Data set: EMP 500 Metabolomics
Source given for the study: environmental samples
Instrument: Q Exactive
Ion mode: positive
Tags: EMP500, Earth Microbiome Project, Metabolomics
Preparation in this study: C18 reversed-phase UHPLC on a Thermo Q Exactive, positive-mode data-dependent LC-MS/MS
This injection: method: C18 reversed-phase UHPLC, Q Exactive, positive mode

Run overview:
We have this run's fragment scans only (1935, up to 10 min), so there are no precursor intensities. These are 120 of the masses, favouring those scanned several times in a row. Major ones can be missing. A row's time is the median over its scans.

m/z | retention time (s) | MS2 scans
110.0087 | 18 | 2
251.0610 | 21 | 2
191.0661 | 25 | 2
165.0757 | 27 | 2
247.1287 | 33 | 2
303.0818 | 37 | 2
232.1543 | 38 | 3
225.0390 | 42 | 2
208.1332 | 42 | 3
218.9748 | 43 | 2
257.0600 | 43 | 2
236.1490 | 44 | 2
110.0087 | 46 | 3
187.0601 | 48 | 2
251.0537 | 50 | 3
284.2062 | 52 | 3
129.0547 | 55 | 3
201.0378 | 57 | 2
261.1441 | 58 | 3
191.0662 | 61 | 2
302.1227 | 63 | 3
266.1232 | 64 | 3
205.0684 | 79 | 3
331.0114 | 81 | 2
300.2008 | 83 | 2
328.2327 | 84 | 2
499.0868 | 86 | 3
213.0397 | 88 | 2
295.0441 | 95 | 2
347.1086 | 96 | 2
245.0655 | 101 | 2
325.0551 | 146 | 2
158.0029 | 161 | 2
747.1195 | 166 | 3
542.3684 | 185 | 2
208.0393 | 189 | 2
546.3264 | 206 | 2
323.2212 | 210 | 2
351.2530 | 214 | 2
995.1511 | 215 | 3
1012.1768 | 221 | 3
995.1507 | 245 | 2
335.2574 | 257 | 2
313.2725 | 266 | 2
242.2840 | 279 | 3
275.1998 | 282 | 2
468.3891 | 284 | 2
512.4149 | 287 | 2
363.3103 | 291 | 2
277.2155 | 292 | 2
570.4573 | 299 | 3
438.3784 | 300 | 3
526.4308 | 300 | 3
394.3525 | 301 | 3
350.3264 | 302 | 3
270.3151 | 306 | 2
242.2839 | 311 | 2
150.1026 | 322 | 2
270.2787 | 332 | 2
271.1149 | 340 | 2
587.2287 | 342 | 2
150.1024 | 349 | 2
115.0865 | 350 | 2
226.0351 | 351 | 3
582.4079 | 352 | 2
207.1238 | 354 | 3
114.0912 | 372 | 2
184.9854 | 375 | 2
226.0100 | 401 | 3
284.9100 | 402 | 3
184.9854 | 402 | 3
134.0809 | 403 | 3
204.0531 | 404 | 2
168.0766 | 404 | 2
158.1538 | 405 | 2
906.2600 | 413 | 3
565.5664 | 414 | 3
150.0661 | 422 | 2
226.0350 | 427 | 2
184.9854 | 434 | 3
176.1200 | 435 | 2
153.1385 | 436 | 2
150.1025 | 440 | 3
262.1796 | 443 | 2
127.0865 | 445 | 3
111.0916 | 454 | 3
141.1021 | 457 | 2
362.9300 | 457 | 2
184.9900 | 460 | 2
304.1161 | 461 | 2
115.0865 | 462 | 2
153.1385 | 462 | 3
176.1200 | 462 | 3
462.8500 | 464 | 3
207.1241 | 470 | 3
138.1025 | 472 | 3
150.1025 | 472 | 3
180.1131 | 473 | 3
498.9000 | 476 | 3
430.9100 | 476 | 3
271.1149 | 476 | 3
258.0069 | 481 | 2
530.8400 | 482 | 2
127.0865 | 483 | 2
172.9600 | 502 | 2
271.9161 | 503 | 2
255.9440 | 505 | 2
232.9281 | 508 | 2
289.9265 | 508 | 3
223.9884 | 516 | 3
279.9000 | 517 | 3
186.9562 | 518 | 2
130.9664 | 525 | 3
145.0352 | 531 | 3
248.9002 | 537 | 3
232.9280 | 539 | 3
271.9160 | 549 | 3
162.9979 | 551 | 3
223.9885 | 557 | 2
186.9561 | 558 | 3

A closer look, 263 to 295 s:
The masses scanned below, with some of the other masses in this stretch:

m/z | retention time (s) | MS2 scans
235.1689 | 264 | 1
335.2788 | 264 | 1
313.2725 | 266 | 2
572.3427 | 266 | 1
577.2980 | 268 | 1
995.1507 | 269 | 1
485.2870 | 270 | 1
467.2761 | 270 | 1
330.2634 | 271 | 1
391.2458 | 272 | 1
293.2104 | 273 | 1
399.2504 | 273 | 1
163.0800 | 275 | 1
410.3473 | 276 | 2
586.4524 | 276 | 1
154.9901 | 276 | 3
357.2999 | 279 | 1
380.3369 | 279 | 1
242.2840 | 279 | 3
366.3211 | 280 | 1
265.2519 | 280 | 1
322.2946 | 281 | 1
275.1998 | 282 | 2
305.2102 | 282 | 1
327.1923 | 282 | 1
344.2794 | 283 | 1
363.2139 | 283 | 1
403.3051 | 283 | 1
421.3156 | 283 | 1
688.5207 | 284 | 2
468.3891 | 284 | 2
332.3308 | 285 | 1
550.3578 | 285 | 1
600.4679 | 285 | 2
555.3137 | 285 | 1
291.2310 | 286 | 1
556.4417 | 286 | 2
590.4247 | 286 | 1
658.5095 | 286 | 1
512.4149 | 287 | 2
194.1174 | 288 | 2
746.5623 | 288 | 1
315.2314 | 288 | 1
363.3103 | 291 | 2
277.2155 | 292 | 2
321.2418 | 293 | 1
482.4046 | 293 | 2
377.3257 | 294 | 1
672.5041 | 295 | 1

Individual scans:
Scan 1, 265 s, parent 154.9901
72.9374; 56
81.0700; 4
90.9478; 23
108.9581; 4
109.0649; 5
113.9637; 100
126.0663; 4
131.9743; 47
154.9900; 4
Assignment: Reads as inorganic or metal-containing ion. Estimated probability 0.80.

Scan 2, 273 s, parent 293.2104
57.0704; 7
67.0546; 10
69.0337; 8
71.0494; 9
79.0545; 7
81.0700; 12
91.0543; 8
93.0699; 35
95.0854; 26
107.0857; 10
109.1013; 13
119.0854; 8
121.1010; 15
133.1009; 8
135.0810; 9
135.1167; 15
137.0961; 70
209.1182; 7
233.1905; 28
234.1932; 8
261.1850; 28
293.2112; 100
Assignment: Ion formula C18H29O3+; adduct and structure open. Estimated probability 1.00.
Peak assignments:
- 293.2112 C18H29O3+ (precursor)
- 261.1850 C17H25O2+ (CH4O lost)
- 233.1905 C16H25O+ (C2H4O2 lost)
- 209.1182 C12H17O3+ (C6H12 lost)
- 137.0961 C9H13O+
- 135.1167 C10H15+
- 135.0810 C9H11O+
- 133.1009 C10H13+
- 121.1010 C9H13+
- 119.0854 C9H11+
- 109.1013 C8H13+
- 107.0857 C8H11+
- 95.0854 C7H11+
- 93.0699 C7H9+
- 91.0543 C7H7+
- 81.0700 C6H9+
- 79.0545 C6H7+
- 71.0494 C4H7O+
- 69.0337 C4H5O+
- 67.0546 C5H7+
- 57.0704 C4H9+

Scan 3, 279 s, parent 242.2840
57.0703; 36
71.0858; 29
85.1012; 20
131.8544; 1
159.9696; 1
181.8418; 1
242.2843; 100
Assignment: Ion formula C16H36N+; adduct and structure open. Estimated probability 1.00. Likely class: Organonitrogen compounds.
Peak assignments:
- 242.2843 C16H36N+ (precursor)
- 85.1012 C6H13+
- 71.0858 C5H11+
- 57.0703 C4H9+

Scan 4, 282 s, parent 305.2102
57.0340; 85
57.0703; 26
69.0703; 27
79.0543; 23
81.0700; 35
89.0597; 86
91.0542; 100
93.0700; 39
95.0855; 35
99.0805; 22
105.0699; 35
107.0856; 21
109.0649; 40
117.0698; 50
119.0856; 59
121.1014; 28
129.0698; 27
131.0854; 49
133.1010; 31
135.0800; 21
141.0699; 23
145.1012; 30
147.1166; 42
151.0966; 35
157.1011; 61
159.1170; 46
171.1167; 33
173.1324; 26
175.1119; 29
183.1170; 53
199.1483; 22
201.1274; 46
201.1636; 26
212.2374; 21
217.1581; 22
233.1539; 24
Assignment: Tentatively the lipid FA 18:5;O methyl ester (C19H28O3, [M+H]+). Estimated probability 0.51.
Peak assignments:
- 233.1539 C15H21O2+ (C4H8O lost)
- 217.1581 C15H21O+ (C4H8O2 lost)
- 201.1636 C15H21+
- 201.1274 C14H17O+
- 199.1483 C15H19+
- 175.1119 C12H15O+
- 173.1324 C13H17+
- 171.1167 C13H15+
- 159.1170 C12H15+
- 157.1011 C12H13+
- 147.1166 C11H15+
- 145.1012 C11H13+
- 141.0699 C11H9+
- 135.0800 C9H11O+
- 133.1010 C10H13+
- 131.0854 C10H11+
- 129.0698 C10H9+
- 121.1014 C9H13+
- 119.0856 C9H11+
- 117.0698 C9H9+
- 109.0649 C7H9O+
- 107.0856 C8H11+
- 105.0699 C8H9+
- 99.0805 C6H11O+
- 95.0855 C7H11+
- 93.0700 C7H9+
- 91.0542 C7H7+
- 81.0700 C6H9+
- 79.0543 C6H7+
- 69.0703 C5H9+
- 57.0703 C4H9+
- 57.0340 C3H5O+

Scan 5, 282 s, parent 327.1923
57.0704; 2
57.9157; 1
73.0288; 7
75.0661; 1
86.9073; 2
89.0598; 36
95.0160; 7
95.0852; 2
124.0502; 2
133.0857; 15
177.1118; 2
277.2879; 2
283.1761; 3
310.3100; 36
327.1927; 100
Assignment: Comes out with scan 4, and the two masses fit one molecule, C19H28O3, as [M+H]+ there and [M+Na]+ here. The ion is then C19H28NaO3+.
Peak assignments:
- 327.1927 C19H28NaO3+ (precursor)
- 95.0852 C7H11+
- 73.0288 C3H5O2+
- 57.0704 C4H9+

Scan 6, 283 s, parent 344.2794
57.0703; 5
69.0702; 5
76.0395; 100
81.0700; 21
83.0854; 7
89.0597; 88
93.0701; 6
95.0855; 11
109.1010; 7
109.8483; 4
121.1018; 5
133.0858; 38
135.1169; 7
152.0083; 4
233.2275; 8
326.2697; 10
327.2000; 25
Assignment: Ion formula C19H38NO4+; adduct and structure open. A better scan would help confirm this. Estimated probability 0.95.
Peak assignments:
- 326.2697 C19H36NO3+ (H2O lost)
- 233.2275 C17H29+
- 135.1169 C10H15+
- 121.1018 C9H13+
- 109.1010 C8H13+
- 95.0855 C7H11+
- 93.0701 C7H9+
- 83.0854 C6H11+
- 81.0700 C6H9+
- 69.0702 C5H9+
- 57.0703 C4H9+

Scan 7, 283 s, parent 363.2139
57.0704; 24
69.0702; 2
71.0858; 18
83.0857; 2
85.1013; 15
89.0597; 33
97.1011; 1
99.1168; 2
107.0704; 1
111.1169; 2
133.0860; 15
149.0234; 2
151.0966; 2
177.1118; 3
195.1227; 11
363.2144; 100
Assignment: Ion formula probably C21H31O5+. A better scan would help confirm this. Estimated probability 0.56.
Peak assignments:
- 363.2144 C21H31O5+ (precursor)
- 195.1227 C8H19O5+
- 151.0966 C6H15O4+
- 149.0234 C8H5O3+
- 111.1169 C8H15+
- 99.1168 C7H15+
- 85.1013 C6H13+
- 83.0857 C6H11+
- 71.0858 C5H11+
- 69.0702 C5H9+
- 57.0704 C4H9+

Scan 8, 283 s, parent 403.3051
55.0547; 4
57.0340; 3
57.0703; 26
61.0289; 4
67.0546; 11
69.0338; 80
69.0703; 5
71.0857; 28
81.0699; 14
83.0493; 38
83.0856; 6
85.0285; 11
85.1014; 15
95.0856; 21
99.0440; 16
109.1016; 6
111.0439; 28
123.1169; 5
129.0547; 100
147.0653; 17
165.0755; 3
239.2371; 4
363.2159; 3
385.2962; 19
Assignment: Tentatively Span 40, CCCCCCCCCCCCCCCC(=O)OCC(O)C1OCC(O)C1O or a related isomer (C22H42O6, [M+H]+). Estimated probability 0.66. Likely class: Fatty Acyls.
Peak assignments:
- 385.2962 C22H41O5+ (H2O lost)
- 147.0653 C6H11O4+
- 129.0547 C6H9O3+
- 123.1169 C9H15+
- 111.0439 C6H7O2+
- 109.1016 C8H13+
- 99.0440 C5H7O2+
- 95.0856 C7H11+
- 85.1014 C6H13+
- 85.0285 C4H5O2+
- 83.0856 C6H11+
- 83.0493 C5H7O+
- 81.0699 C6H9+
- 71.0857 C5H11+
- 69.0703 C5H9+
- 69.0338 C4H5O+
- 67.0546 C5H7+
- 61.0289 C2H5O2+
- 57.0703 C4H9+
- 55.0547 C4H7+

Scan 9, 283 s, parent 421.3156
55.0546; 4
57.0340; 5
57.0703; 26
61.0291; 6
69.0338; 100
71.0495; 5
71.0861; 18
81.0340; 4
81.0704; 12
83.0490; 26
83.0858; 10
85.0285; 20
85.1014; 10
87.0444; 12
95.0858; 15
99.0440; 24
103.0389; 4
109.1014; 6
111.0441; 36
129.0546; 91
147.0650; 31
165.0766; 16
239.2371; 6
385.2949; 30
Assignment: Ion C22H45O7+, likely [M+H]+ of C22H44O7; structure open. Estimated probability 0.99. Likely class: Fatty Acyls.
Candidates for C22H44O7 [M+H]+, with the chance of each:
- 2,3,4,5,6-pentahydroxyhexyl hexadecanoate, CCCCCCCCCCCCCCCC(=O)OCC(O)C(O)C(O)C(O)CO: 0.19
- CCCCCCCCCCCCCCCC(=O)OC(C(O)CO)C(O)C(O)CO: 0.11
- none of these: 0.70
Peak assignments:
- 385.2949 C22H41O5+ (2 H2O lost)
- 239.2371 C16H31O+
- 165.0766 C6H13O5+
- 147.0650 C6H11O4+
- 129.0546 C6H9O3+
- 111.0441 C6H7O2+
- 109.1014 C8H13+
- 99.0440 C5H7O2+
- 95.0858 C7H11+
- 87.0444 C4H7O2+
- 85.1014 C6H13+
- 85.0285 C4H5O2+
- 83.0858 C6H11+
- 83.0490 C5H7O+
- 81.0704 C6H9+
- 81.0340 C5H5O+
- 71.0861 C5H11+
- 71.0495 C4H7O+
- 69.0338 C4H5O+
- 61.0291 C2H5O2+
- 57.0703 C4H9+
- 57.0340 C3H5O+

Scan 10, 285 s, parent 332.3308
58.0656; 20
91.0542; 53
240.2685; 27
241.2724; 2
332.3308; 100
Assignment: Likely Benzyl-dimethyl-tetradecylammonium, CCCCCCCCCCCCCC[N+](C)(C)Cc1ccccc1 or a close isomer (C23H42N, [M]+). Estimated probability 0.86. Likely class: Benzene and substituted derivatives.
Peak assignments:
- 332.3308 C23H42N+ (precursor)
- 240.2685 C16H34N+ (C7H8 lost)
- 91.0542 C7H7+
- 58.0656 C3H8N+

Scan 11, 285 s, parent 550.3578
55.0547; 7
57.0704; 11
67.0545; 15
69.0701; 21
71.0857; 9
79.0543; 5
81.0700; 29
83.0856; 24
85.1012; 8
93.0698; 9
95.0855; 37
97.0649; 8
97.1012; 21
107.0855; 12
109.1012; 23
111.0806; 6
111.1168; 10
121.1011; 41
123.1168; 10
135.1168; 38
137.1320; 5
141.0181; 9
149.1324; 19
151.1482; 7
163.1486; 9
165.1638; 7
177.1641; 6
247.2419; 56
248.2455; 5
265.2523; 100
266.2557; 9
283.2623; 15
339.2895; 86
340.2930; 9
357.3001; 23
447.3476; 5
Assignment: Ion C27H52NO10+, likely [M+NH4]+ of C27H48O10; structure open. Estimated probability 0.98.
Candidates for C27H48O10 [M+NH4]+, with the chance of each:
- CCCCCCCCC=CCCCCCCCC(=O)OCC(O)COC1OC(C(=O)O)C(O)C(O)C1O (in silico): 0.06
- CCCCCCCCC=CCCCCCCCC(=O)OCC(CO)OC1OC(C(=O)O)C(O)C(O)C1O (in silico): 0.06
- none of these: 0.88
Peak assignments:
- 357.3001 C21H41O4+
- 339.2895 C21H39O3+
- 283.2623 C18H35O2+
- 265.2523 C18H33O+
- 247.2419 C18H31+
- 177.1641 C13H21+
- 165.1638 C12H21+
- 163.1486 C12H19+
- 151.1482 C11H19+
- 149.1324 C11H17+
- 141.0181 C6H5O4+
- 137.1320 C10H17+
- 135.1168 C10H15+
- 123.1168 C9H15+
- 121.1011 C9H13+
- 111.1168 C8H15+
- 111.0806 C7H11O+
- 109.1012 C8H13+
- 107.0855 C8H11+
- 97.1012 C7H13+
- 97.0649 C6H9O+
- 95.0855 C7H11+
- 93.0698 C7H9+
- 85.1012 C6H13+
- 83.0856 C6H11+
- 81.0700 C6H9+
- 79.0543 C6H7+
- 71.0857 C5H11+
- 69.0701 C5H9+
- 67.0545 C5H7+
- 57.0704 C4H9+
- 55.0547 C4H7+

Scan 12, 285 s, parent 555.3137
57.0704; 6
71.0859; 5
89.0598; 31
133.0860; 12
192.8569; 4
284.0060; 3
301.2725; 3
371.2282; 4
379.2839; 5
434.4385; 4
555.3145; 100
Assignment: Appears at about the same time as scan 11, and together they fit one molecule, C27H48O10, as [M+NH4]+ there and [M+Na]+ here. The ion is then C27H48NaO10+.
Peak assignments:
- 555.3145 C27H48NaO10+ (precursor)
- 371.2282 C16H35O9+
- 301.2725 C18H37O3+
- 133.0860 C6H13O3+
- 89.0598 C4H9O2+
- 71.0859 C5H11+
- 57.0704 C4H9+

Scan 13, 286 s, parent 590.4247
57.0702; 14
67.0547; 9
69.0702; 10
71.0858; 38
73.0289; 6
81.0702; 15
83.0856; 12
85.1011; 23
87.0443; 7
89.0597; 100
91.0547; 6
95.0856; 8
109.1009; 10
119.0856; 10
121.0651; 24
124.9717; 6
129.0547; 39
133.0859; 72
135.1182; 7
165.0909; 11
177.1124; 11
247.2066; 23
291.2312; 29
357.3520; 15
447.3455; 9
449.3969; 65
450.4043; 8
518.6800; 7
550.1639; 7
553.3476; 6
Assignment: [M+NH4]+ of C31H56O9, probably CCCCCCCCCc1ccc(OCCOCCOCCOCCOCCOCCOCCOCCO)cc1. Estimated probability 0.71.
Candidates for C31H56O9 [M+NH4]+, with the chance of each:
- CCCCCCCCCc1ccc(OCCOCCOCCOCCOCCOCCOCCOCCO)cc1: 0.71
- none of these: 0.29
Peak assignments:
- 449.3969 C29H53O3+
- 447.3455 C28H47O4+
- 291.2312 C19H31O2+ (*CCOCCOc1ccc(CCCCCCCCC)cc1)
- 247.2066 C17H27O+ (*CCOc1ccc(CCCCCCCCC)cc1)
- 165.0909 C10H13O2+
- 129.0547 C6H9O3+
- 121.0651 C8H9O+
- 119.0856 C9H11+
- 109.1009 C8H13+
- 95.0856 C7H11+
- 91.0547 C7H7+ benzyl/tropylium
- 87.0443 C4H7O2+
- 85.1011 C6H13+ (*CCCCCC)
- 83.0856 C6H11+
- 81.0702 C6H9+
- 73.0289 C3H5O2+
- 71.0858 C5H11+ (*CCCCC)
- 69.0702 C5H9+
- 67.0547 C5H7+
- 57.0702 C4H9+ (*CCCC)

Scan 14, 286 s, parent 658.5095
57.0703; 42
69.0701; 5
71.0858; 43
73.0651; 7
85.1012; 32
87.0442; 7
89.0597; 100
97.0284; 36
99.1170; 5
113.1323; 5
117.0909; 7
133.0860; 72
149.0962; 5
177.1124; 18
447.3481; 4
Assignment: Tentatively C13-Alcohol-10-ethoxylate, CCCCCCCCCCCCCOCCOCCOCCOCCOCCOCCOCCOCCOCCOCCO or a related isomer (C33H68O11, [M+NH4]+). Estimated probability 0.52. Likely class: Organooxygen compounds.
Candidates for C33H68O11 [M+NH4]+, with the chance of each:
- C13-Alcohol-10-ethoxylate, CCCCCCCCCCCCCOCCOCCOCCOCCOCCOCCOCCOCCOCCOCCO: 0.38
- CC(C)CCCCCCCCCCOCCOCCOCCOCCOCCOCCOCCOCCOCCOCCO: 0.04
- none of these: 0.58
Peak assignments:
- 177.1124 C8H17O4+
- 149.0962 C10H13O+
- 133.0860 C6H13O3+
- 117.0909 C6H13O2+
- 113.1323 C8H17+
- 99.1170 C7H15+
- 97.0284 C5H5O2+
- 89.0597 C4H9O2+
- 87.0442 C4H7O2+
- 85.1012 C6H13+
- 73.0651 C4H9O+
- 71.0858 C5H11+
- 69.0701 C5H9+
- 57.0703 C4H9+

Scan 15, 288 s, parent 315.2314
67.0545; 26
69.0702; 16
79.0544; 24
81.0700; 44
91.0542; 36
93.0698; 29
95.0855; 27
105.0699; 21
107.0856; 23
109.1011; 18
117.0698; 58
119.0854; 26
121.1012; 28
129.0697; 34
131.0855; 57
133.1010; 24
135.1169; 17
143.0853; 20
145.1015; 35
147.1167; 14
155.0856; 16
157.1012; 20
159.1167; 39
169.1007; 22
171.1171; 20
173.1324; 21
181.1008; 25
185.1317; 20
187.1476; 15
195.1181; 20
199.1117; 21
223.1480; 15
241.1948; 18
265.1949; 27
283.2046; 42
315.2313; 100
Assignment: Tentatively the lipid FA 20:5;O methyl ester (C21H32O3, [M+H-H2O]+). Estimated probability 0.84.
Peak assignments:
- 315.2313 C21H31O2+ (precursor)
- 283.2046 C20H27O+ (CH4O lost)
- 265.1949 C20H25+
- 241.1948 C18H25+ (C3H6O2 lost)
- 199.1117 C14H15O+
- 187.1476 C14H19+
- 185.1317 C14H17+
- 173.1324 C13H17+
- 171.1171 C13H15+
- 169.1007 C13H13+
- 159.1167 C12H15+
- 157.1012 C12H13+
- 155.0856 C12H11+
- 147.1167 C11H15+
- 145.1015 C11H13+
- 143.0853 C11H11+
- 135.1169 C10H15+
- 133.1010 C10H13+
- 131.0855 C10H11+
- 129.0697 C10H9+
- 121.1012 C9H13+
- 119.0854 C9H11+
- 117.0698 C9H9+
- 109.1011 C8H13+
- 107.0856 C8H11+
- 105.0699 C8H9+
- 95.0855 C7H11+
- 93.0698 C7H9+
- 91.0542 C7H7+
- 81.0700 C6H9+
- 79.0544 C6H7+
- 69.0702 C5H9+
- 67.0545 C5H7+

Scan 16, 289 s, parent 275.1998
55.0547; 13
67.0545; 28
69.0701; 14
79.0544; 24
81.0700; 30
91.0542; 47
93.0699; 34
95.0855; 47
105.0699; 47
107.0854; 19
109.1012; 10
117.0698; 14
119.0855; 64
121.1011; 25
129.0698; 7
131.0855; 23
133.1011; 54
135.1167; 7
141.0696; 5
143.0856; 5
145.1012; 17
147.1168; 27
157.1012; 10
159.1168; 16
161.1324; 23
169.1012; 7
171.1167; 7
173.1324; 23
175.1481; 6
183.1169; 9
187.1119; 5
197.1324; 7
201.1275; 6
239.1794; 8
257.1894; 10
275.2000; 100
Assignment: Ion formula C18H27O2+; adduct and structure open. Estimated probability 1.00. Likely class: Fatty Acyls.
Peak assignments:
- 275.2000 C18H27O2+ (precursor)
- 257.1894 C18H25O+ (H2O lost)
- 239.1794 C18H23+ (2 H2O lost)
- 201.1275 C14H17O+ (C4H10O lost)
- 197.1324 C15H17+
- 187.1119 C13H15O+ (C5H12O lost)
- 175.1481 C13H19+
- 173.1324 C13H17+
- 171.1167 C13H15+
- 161.1324 C12H17+
- 159.1168 C12H15+
- 157.1012 C12H13+
- 147.1168 C11H15+
- 145.1012 C11H13+
- 143.0856 C11H11+
- 141.0696 C11H9+
- 135.1167 C10H15+
- 133.1011 C10H13+
- 131.0855 C10H11+
- 129.0698 C10H9+
- 121.1011 C9H13+
- 119.0855 C9H11+
- 117.0698 C9H9+
- 109.1012 C8H13+
- 107.0854 C8H11+
- 105.0699 C8H9+
- 95.0855 C7H11+
- 93.0699 C7H9+
- 91.0542 C7H7+
- 81.0700 C6H9+
- 79.0544 C6H7+
- 69.0701 C5H9+
- 67.0545 C5H7+
- 55.0547 C4H7+

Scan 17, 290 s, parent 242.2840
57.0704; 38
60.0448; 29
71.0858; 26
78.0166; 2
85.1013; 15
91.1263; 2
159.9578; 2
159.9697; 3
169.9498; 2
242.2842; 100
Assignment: Ion formula C16H36N+; adduct and structure open. Estimated probability 1.00. Likely class: Organonitrogen compounds.
Peak assignments:
- 242.2842 C16H36N+ (precursor)
- 85.1013 C6H13+
- 71.0858 C5H11+
- 57.0704 C4H9+

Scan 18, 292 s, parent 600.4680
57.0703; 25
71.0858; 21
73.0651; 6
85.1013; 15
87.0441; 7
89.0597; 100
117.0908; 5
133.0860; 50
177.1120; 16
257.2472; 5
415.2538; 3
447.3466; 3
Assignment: Putatively Polidocanol (C30H62O10, [M+NH4]+): CCCCCCCCCCCCOCCOCCOCCOCCOCCOCCOCCOCCOCCO The spectrum does not place double bonds or branches.
Peak assignments:
- 257.2472 C16H33O2+
- 177.1120 C8H17O4+
- 133.0860 C6H13O3+
- 117.0908 C6H13O2+
- 89.0597 C4H9O2+
- 85.1013 C6H13+
- 73.0651 C4H9O+
- 71.0858 C5H11+
- 57.0703 C4H9+

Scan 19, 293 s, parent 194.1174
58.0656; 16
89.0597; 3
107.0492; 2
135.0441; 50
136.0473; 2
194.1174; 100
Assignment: Ion C11H16NO2+, likely [M]+ of C11H16NO2; structure open. Estimated probability 0.88.
Candidates for C11H16NO2 [M]+, with the chance of each:
- (4-carboxyphenyl)methyl-trimethylazanium, C[N+](C)(C)Cc1ccc(C(=O)O)cc1: 0.57
- (3-carboxyphenyl)methyl-trimethylazanium, C[N+](C)(C)Cc1cccc(C(=O)O)c1: 0.06
- none of these: 0.37
Peak assignments:
- 194.1174 C11H16NO2+ (precursor)
- 135.0441 C8H7O2+ (C3H9N lost)
- 107.0492 C7H7O+ (C4H9NO lost)
- 58.0656 C3H8N+

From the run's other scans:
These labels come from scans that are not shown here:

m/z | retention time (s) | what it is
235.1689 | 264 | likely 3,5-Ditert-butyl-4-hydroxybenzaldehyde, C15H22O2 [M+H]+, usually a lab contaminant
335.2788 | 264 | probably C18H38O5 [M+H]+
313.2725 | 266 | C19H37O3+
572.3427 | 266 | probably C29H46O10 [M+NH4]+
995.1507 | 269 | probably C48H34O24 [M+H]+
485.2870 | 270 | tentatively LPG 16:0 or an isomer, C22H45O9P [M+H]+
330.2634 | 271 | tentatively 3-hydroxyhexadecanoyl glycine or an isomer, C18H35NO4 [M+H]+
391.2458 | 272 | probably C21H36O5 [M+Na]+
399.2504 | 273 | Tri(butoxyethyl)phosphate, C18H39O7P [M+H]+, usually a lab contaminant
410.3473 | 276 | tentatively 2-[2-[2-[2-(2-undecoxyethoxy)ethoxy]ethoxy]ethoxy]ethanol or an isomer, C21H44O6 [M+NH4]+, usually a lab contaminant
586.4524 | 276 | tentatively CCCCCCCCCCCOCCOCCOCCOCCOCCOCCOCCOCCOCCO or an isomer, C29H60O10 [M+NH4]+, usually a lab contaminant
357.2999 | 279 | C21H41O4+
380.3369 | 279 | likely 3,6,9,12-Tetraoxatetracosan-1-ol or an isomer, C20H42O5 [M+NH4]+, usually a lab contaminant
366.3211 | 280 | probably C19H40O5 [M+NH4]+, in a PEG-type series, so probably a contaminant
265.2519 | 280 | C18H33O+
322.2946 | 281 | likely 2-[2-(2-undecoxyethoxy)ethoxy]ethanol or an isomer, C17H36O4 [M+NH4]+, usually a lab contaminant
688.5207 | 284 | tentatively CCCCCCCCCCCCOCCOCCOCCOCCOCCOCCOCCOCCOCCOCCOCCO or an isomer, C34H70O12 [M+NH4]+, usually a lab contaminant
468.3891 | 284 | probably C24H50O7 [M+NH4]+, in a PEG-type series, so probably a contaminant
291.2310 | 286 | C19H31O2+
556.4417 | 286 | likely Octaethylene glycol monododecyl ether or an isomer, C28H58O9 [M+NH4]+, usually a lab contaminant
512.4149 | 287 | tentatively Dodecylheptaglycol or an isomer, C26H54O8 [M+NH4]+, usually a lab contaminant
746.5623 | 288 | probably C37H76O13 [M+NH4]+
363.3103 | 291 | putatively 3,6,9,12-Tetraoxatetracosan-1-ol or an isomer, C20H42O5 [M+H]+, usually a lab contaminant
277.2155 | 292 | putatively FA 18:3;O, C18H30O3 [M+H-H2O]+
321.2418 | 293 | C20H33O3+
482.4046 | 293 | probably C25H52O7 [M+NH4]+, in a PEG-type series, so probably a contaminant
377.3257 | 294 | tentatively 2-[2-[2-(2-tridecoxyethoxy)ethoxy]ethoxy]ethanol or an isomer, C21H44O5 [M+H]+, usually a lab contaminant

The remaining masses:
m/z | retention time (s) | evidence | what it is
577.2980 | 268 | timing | probably [M+Na]+ of the molecule that gives 572.3427 (C29H46O10)
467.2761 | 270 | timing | probably [M+H-H2O]+ of the molecule that gives 485.2870 (tentatively LPG 16:0 or an isomer)
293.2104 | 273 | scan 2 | C18H29O3+
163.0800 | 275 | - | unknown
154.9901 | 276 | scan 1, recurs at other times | probably an inorganic or metal-containing ion (perhaps background, or a peak's tail)
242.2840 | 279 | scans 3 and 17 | C16H36N+
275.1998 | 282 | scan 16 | C18H27O2+
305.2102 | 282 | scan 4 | tentatively FA 18:5;O methyl ester, C19H28O3 [M+H]+
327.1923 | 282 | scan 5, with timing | probably [M+Na]+ of the molecule that gives 305.2102 (tentatively FA 18:5;O methyl ester)
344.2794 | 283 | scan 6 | probably C19H38NO4+
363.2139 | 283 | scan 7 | tentatively C21H31O5+
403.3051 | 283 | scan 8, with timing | tentatively Span 40 or an isomer, C22H42O6 [M+H]+, usually a lab contaminant, though it may just be [M+H-H2O]+ of the molecule that gives 421.3156 (C22H44O7)
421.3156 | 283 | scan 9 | probably C22H44O7 [M+H]+
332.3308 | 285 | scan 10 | likely Benzyl-dimethyl-tetradecylammonium or an isomer, C23H42N [M]+, usually a lab contaminant
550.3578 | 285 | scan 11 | probably C27H48O10 [M+NH4]+
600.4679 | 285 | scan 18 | putatively Polidocanol or an isomer, C30H62O10 [M+NH4]+, usually a lab contaminant
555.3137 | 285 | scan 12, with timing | probably [M+Na]+ of the molecule that gives 550.3578 (C27H48O10)
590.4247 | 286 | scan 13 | likely CCCCCCCCCc1ccc(OCCOCCOCCOCCOCCOCCOCCOCCO)cc1, C31H56O9 [M+NH4]+, usually a lab contaminant
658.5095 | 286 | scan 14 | tentatively C13-Alcohol-10-ethoxylate or an isomer, C33H68O11 [M+NH4]+, usually a lab contaminant
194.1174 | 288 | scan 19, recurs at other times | probably C11H16NO2 [M]+ (perhaps background, or a peak's tail)
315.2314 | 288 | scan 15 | tentatively FA 20:5;O methyl ester, C21H32O3 [M+H-H2O]+
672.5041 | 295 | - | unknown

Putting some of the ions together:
- At 266 s, 2 masses probably come from one molecule, C29H46O10: 572.3427 [M+NH4]+ and 577.2980 [M+Na]+.
- At 270 s, 2 masses probably come from one molecule, tentatively LPG 16:0 or an isomer (C22H45O9P): 485.2870 [M+H]+ and 467.2761 [M+H-H2O]+.
- At 282 s, 2 masses probably come from one molecule, tentatively FA 18:5;O methyl ester (C19H28O3): 305.2102 [M+H]+ and 327.1923 [M+Na]+.
- At 285 s, 2 masses probably come from one molecule, C27H48O10: 550.3578 [M+NH4]+ and 555.3137 [M+Na]+.